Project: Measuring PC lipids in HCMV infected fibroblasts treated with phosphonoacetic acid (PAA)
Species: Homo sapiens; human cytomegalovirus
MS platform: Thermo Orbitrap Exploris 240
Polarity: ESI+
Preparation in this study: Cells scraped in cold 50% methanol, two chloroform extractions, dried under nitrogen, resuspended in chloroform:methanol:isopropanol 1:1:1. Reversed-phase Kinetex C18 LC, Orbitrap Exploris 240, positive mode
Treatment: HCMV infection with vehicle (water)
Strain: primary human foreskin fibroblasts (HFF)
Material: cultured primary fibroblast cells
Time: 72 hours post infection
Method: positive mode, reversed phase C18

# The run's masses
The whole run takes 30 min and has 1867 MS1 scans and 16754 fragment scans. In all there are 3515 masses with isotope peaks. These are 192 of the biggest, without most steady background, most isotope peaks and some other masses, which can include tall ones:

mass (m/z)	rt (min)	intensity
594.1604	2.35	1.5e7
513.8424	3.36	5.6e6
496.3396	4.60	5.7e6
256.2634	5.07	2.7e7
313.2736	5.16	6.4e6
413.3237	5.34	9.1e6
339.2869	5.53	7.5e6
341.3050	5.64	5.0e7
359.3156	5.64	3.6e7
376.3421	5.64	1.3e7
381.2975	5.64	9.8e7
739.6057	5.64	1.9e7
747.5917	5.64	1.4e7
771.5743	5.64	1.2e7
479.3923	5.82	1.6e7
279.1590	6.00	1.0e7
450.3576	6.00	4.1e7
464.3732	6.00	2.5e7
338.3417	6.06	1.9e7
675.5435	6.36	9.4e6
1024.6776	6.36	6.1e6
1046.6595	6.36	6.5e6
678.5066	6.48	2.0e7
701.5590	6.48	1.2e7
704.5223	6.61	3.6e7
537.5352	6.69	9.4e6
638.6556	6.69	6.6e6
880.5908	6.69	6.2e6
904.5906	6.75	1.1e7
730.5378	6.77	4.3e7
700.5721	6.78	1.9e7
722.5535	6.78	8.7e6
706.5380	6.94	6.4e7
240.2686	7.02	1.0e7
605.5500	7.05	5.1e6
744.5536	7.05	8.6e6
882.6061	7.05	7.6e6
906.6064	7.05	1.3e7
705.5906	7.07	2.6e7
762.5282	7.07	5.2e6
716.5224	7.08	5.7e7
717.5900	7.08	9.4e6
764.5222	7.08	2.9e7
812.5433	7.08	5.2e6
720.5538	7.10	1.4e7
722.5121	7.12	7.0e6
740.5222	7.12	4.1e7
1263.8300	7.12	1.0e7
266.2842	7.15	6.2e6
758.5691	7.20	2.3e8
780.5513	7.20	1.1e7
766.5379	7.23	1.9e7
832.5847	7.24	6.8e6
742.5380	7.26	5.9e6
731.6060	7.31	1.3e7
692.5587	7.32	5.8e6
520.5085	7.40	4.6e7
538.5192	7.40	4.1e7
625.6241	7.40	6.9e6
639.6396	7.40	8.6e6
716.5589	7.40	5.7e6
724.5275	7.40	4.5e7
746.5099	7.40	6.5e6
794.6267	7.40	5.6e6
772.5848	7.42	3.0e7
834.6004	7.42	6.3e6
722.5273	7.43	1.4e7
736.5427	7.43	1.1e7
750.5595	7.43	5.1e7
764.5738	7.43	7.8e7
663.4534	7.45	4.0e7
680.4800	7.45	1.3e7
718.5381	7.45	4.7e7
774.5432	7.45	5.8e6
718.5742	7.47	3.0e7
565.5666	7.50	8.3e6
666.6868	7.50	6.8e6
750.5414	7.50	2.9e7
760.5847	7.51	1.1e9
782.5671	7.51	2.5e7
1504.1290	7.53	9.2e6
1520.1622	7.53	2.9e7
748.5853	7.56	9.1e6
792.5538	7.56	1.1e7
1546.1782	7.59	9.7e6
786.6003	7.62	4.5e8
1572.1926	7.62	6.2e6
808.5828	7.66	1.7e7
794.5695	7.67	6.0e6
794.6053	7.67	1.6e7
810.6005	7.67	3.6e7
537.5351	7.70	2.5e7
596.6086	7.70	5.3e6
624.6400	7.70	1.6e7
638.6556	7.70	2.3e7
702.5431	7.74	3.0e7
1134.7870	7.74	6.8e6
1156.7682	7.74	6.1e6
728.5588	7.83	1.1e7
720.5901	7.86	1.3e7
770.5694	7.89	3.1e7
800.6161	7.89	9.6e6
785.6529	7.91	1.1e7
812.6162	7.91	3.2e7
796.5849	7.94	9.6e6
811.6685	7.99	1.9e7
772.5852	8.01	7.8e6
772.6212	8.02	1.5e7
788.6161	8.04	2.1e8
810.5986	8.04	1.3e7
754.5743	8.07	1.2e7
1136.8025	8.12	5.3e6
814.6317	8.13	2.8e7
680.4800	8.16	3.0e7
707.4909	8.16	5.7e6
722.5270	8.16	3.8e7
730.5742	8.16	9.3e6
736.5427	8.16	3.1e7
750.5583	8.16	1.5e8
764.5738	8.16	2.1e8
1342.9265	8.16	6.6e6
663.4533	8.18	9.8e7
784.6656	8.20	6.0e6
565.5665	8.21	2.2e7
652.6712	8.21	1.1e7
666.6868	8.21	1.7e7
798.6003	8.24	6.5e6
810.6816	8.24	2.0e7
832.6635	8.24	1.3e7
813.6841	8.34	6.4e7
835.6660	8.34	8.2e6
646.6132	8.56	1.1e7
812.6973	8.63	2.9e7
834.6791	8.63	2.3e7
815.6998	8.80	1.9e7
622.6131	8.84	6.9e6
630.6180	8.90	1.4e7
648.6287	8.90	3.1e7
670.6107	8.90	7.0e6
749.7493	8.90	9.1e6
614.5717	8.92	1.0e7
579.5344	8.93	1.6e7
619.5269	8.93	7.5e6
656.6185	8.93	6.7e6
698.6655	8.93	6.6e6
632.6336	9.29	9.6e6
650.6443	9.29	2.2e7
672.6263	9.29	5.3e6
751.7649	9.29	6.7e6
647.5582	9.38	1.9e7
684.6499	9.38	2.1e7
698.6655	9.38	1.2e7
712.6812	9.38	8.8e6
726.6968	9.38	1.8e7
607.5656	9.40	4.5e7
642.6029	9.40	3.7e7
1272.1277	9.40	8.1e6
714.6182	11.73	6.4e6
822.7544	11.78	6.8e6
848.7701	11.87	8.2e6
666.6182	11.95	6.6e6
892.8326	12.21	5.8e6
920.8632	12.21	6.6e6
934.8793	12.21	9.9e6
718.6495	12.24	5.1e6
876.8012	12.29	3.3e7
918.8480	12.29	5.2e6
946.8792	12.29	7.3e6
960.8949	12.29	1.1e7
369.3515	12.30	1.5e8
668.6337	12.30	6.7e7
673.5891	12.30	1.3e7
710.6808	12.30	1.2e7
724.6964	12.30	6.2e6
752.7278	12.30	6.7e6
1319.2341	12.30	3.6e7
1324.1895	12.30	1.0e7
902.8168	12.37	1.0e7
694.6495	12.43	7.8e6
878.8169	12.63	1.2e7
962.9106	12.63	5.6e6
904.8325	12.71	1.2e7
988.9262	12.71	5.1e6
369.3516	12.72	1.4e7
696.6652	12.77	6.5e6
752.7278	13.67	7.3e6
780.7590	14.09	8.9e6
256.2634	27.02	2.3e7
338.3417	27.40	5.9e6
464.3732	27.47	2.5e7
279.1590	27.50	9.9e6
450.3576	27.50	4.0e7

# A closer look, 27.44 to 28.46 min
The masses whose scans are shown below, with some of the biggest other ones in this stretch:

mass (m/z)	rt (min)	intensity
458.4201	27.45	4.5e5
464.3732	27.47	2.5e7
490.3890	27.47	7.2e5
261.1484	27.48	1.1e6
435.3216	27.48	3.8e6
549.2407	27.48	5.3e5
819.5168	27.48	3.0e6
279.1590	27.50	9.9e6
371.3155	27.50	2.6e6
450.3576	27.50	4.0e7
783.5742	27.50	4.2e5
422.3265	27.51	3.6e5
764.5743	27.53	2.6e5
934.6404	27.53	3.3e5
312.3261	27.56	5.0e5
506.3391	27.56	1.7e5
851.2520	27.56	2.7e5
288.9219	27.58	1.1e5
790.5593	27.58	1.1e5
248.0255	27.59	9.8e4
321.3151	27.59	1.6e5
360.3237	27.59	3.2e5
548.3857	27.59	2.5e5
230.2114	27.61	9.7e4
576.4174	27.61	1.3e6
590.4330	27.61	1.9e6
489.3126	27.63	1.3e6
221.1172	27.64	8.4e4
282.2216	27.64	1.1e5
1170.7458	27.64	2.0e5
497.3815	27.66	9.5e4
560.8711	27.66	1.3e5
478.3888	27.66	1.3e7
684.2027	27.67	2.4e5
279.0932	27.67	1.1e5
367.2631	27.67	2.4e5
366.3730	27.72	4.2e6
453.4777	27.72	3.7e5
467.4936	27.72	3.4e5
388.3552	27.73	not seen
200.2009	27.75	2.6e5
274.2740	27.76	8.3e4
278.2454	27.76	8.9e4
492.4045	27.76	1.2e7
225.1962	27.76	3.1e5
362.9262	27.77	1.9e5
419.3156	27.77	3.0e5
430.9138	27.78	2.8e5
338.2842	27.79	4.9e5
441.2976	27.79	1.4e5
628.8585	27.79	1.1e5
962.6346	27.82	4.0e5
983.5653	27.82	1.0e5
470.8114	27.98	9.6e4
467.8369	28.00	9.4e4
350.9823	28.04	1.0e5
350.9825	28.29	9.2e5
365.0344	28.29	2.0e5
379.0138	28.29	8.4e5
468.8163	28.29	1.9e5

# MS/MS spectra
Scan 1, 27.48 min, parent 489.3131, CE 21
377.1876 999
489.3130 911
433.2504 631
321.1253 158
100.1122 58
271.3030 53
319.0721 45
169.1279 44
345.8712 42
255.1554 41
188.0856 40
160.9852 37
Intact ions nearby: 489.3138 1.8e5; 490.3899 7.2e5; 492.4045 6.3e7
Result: C29H46O4P+; most likely C29H45O4P as [M+H]+. No structure assigned.
Peak formulas, by exact mass:
  321.1253: C17H22O4P+
  377.1876: C21H30O4P+
  433.2504: C25H38O4P+ loss of C4H8
  489.3130: C29H46O4P+ precursor
Possible structures for C29H45O4P [M+H]+ (probability):
  bis(2,4-ditert-butylphenyl) methyl phosphate, COP(=O)(Oc1ccc(C(C)(C)C)cc1C(C)(C)C)Oc1ccc(C(C)(C)C)cc1C(C)(C)C 20%
  something else 80%

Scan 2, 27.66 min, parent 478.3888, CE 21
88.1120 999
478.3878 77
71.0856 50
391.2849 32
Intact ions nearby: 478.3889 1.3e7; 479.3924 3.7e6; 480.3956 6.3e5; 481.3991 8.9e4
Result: Tentative composition C29H52NO4+.
Peak formulas, by exact mass:
  71.0856: C5H11+
  88.1120: C5H14N+
  478.3878: C29H52NO4+ precursor

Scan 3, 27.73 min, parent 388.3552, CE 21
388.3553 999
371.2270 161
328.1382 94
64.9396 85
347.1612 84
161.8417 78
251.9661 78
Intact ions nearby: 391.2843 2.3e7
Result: Ion formula C24H47NNaO+; adduct and structure open. This ion alone may not settle the call.

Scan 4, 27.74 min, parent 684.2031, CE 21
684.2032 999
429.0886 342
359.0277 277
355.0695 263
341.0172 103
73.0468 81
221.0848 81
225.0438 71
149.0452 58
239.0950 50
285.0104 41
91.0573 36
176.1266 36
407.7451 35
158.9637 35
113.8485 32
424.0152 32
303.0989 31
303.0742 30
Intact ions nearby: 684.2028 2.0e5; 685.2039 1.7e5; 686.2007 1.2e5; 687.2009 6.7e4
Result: Reads as siloxane background ion.

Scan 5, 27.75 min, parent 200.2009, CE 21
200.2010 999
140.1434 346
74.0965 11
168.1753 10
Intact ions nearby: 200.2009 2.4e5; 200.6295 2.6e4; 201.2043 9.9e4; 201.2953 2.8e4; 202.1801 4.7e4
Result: No annotation.

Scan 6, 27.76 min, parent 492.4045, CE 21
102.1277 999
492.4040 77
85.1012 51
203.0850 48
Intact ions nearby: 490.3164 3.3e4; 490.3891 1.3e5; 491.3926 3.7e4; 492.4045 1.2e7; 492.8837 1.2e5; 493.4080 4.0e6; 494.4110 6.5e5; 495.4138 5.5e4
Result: [M+H]+ of C30H53NO4; a weak lead is CCCCCCNC(=O)CCC(C)C1CCC2C3C(O)CC4CC(O)CCC4(C)C3CC(O)C12C or something close to it. This scan alone may not settle the call.
Peak formulas, by exact mass:
  85.1012: C6H13+
  102.1277: C6H16N+
  492.4040: C30H54NO4+ precursor
Possible structures for C30H53NO4 [M+H]+ (probability):
  CCCCCCNC(=O)CCC(C)C1CCC2C3C(O)CC4CC(O)CCC4(C)C3CC(O)C12C 30%
  CCCCCCNC(=O)CCC(C)C1CCC2C3C(O)C(O)C4CC(O)CCC4(C)C3CCC12C (in silico) 3%
  something else 67%

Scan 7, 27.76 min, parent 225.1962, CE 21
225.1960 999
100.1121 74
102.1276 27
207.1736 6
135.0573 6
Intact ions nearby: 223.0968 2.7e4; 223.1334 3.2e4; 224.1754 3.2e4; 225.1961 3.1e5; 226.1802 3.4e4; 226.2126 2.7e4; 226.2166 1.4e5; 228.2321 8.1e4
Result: C13H25N2O+; most likely C13H24N2O as [M+H]+. No structure assigned.
Peak formulas, by exact mass:
  100.1121: C6H14N+
  102.1276: C6H16N+
  225.1960: C13H25N2O+ precursor
Possible structures for C13H24N2O [M+H]+ (probability):
  Dicyclohexylurea, O=C(NC1CCCCC1)NC1CCCCC1 36%
  something else 64%

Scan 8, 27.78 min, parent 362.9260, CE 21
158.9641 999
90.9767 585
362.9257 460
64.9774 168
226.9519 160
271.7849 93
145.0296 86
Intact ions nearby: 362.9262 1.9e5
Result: Reads as salt cluster ion.

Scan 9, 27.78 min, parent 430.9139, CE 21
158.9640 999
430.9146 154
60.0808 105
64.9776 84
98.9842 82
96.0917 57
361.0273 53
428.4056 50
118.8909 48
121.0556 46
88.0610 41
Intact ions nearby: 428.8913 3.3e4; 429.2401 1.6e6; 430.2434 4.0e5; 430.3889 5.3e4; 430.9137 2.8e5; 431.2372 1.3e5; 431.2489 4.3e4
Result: Reads as salt cluster ion. This scan alone may not settle the call. The spectrum may be mixed.

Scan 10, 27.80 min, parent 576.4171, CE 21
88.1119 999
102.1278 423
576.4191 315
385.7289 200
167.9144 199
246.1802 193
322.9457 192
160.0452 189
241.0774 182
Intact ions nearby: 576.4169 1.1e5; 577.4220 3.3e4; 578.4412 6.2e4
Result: Unknown.

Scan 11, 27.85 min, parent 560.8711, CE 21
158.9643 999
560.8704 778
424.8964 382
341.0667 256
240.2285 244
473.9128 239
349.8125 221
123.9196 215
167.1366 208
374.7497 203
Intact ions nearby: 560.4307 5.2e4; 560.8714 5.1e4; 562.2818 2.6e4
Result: Reads as inorganic or metal-containing ion. The spectrum may be mixed.

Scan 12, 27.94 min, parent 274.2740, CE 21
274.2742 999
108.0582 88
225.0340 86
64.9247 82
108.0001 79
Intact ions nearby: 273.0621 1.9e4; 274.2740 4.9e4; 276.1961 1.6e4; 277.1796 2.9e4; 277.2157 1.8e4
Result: Tentative composition C16H36NO2+.

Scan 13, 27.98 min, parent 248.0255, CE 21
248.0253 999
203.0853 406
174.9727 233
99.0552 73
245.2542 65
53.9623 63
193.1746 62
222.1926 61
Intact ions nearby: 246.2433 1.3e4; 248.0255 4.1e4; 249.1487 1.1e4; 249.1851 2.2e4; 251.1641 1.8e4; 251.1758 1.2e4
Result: Tentative composition C8H11ClN3O2S+. This scan alone may not settle the call.

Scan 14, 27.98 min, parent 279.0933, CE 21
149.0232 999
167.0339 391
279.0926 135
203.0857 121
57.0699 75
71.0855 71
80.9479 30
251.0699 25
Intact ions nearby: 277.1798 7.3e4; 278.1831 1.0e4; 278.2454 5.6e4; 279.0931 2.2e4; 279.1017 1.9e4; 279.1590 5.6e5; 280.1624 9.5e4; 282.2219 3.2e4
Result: Tentative composition C18H16OP+. The call may need more than this one scan. Some main peaks are unassigned, so the spectrum may be mixed. The spectrum may be mixed.

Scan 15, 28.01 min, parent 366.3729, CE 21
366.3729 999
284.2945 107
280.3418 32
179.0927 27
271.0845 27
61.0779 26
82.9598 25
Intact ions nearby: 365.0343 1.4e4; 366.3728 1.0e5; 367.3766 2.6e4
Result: Tentative composition C24H48NO+.

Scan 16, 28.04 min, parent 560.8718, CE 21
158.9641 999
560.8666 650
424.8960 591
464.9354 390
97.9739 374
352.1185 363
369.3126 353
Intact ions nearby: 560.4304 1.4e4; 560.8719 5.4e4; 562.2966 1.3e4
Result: Reads as inorganic or metal-containing ion.

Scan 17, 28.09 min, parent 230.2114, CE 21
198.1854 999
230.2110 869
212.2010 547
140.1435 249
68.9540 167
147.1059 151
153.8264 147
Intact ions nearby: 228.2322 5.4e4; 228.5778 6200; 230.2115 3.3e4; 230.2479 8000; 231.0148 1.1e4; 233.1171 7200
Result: C13H28NO2+; most likely C13H27NO2 as [M+H]+. No structure assigned.
Peak formulas, by exact mass:
  140.1435: C9H18N+ loss of C4H10O2
  198.1854: C12H24NO+ loss of CH4O
  212.2010: C13H26NO+ loss of H2O
  230.2110: C13H28NO2+ precursor

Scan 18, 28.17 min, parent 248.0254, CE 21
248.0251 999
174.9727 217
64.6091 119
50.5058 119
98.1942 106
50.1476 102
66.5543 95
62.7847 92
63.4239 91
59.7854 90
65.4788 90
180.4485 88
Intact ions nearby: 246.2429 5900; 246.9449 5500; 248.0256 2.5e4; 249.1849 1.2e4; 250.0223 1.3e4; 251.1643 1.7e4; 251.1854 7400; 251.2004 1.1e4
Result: Tentative composition C8H11ClN3O2S+. This scan alone may not settle the call.

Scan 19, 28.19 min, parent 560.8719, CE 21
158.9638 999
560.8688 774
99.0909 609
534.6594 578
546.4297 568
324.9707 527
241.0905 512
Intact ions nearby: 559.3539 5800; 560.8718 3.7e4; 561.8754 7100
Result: Reads as inorganic or metal-containing ion. This scan alone may not settle the call.

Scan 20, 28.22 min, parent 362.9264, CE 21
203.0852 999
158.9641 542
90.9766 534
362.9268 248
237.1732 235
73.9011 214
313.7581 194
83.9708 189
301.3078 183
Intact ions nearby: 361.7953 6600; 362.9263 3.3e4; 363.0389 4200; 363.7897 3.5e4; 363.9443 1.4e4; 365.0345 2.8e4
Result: Reads as salt cluster ion.

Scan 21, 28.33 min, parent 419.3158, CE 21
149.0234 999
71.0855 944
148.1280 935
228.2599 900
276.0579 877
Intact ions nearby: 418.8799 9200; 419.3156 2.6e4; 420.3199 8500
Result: [M+H]+ of C26H42O4; a weak lead is Diisononyl phthalate, CC(C)CCCCCCOC(=O)c1ccccc1C(=O)OCCCCCCC(C)C or something close to it. Some main peaks are unassigned, so the spectrum may be mixed.

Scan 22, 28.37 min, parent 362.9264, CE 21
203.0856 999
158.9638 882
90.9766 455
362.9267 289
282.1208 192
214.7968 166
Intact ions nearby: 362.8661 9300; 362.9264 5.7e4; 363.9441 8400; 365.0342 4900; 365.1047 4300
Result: Reads as salt cluster ion.

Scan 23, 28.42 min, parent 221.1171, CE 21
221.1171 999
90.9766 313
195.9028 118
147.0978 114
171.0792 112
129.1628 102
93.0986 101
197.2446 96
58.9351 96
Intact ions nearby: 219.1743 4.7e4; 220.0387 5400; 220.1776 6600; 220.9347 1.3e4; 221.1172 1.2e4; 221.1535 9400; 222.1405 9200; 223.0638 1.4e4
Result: Tentative composition C13H17O3+. May be an in-source fragment. The spectrum may be mixed.

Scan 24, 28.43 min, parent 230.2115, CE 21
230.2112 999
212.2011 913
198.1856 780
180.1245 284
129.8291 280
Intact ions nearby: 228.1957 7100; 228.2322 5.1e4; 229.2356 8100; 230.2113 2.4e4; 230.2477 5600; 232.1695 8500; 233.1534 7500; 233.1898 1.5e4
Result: C13H28NO2+; most likely C13H27NO2 as [M+H]+. No structure assigned.
Peak formulas, by exact mass:
  198.1856: C12H24NO+ loss of CH4O
  212.2011: C13H26NO+ loss of H2O
  230.2112: C13H28NO2+ precursor

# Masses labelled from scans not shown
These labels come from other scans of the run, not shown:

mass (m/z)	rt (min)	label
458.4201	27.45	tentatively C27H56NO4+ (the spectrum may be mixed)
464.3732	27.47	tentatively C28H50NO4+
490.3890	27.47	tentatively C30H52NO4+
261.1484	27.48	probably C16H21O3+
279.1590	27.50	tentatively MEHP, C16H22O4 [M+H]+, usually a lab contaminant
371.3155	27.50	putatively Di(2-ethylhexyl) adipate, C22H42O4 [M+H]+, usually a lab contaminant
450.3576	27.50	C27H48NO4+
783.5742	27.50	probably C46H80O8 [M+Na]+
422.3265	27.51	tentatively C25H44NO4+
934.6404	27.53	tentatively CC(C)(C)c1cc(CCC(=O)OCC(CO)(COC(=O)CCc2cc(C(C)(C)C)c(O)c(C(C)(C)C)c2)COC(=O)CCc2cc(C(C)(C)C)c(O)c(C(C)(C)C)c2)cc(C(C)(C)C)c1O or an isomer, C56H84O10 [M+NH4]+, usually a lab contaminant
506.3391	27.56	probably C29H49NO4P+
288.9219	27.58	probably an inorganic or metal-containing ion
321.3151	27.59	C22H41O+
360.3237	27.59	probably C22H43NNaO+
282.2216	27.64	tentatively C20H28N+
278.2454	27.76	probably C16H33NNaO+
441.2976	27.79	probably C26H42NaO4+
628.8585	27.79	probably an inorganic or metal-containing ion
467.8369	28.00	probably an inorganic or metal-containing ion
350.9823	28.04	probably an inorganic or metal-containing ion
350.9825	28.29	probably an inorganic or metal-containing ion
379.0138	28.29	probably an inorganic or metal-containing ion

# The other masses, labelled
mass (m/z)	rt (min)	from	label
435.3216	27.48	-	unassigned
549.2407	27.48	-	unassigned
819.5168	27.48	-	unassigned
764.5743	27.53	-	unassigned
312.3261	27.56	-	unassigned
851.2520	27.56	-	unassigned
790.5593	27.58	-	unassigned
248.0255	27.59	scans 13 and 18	tentatively C8H11ClN3O2S+
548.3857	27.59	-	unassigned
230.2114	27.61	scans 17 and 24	probably C13H27NO2 [M+H]+
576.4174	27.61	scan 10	unassigned
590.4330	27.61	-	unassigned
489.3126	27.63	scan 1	probably C29H45O4P [M+H]+
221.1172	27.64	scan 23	tentatively C13H17O3+ (the spectrum may be mixed)
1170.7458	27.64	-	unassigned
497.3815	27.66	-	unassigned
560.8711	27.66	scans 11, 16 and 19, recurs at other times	probably an inorganic or metal-containing ion (perhaps background, or a peak's tail)
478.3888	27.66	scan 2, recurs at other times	tentatively C29H52NO4+ (perhaps background, or a peak's tail)
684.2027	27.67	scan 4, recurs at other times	probably a siloxane background ion (perhaps background, or a peak's tail)
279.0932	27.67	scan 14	tentatively C18H16OP+ (the spectrum may be mixed)
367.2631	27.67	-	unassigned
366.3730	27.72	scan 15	tentatively C24H48NO+
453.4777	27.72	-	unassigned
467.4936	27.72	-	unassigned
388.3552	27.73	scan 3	probably C24H47NNaO+ (not in the survey scan, so doubtful)
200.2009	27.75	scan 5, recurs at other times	unassigned (perhaps background, or a peak's tail)
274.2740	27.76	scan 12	tentatively C16H36NO2+
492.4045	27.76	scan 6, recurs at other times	tentatively CCCCCCNC(=O)CCC(C)C1CCC2C3C(O)CC4CC(O)CCC4(C)C3CC(O)C12C or an isomer, C30H53NO4 [M+H]+ (perhaps background, or a peak's tail)
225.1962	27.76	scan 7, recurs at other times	probably C13H24N2O [M+H]+ (perhaps background, or a peak's tail)
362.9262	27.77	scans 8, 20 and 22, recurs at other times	probably a salt cluster ion (perhaps background, or a peak's tail)
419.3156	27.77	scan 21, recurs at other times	tentatively Diisononyl phthalate or an isomer, C26H42O4 [M+H]+ (the spectrum may be mixed), usually a lab contaminant (perhaps background, or a peak's tail)
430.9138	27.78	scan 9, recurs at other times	probably a salt cluster ion (perhaps background, or a peak's tail)
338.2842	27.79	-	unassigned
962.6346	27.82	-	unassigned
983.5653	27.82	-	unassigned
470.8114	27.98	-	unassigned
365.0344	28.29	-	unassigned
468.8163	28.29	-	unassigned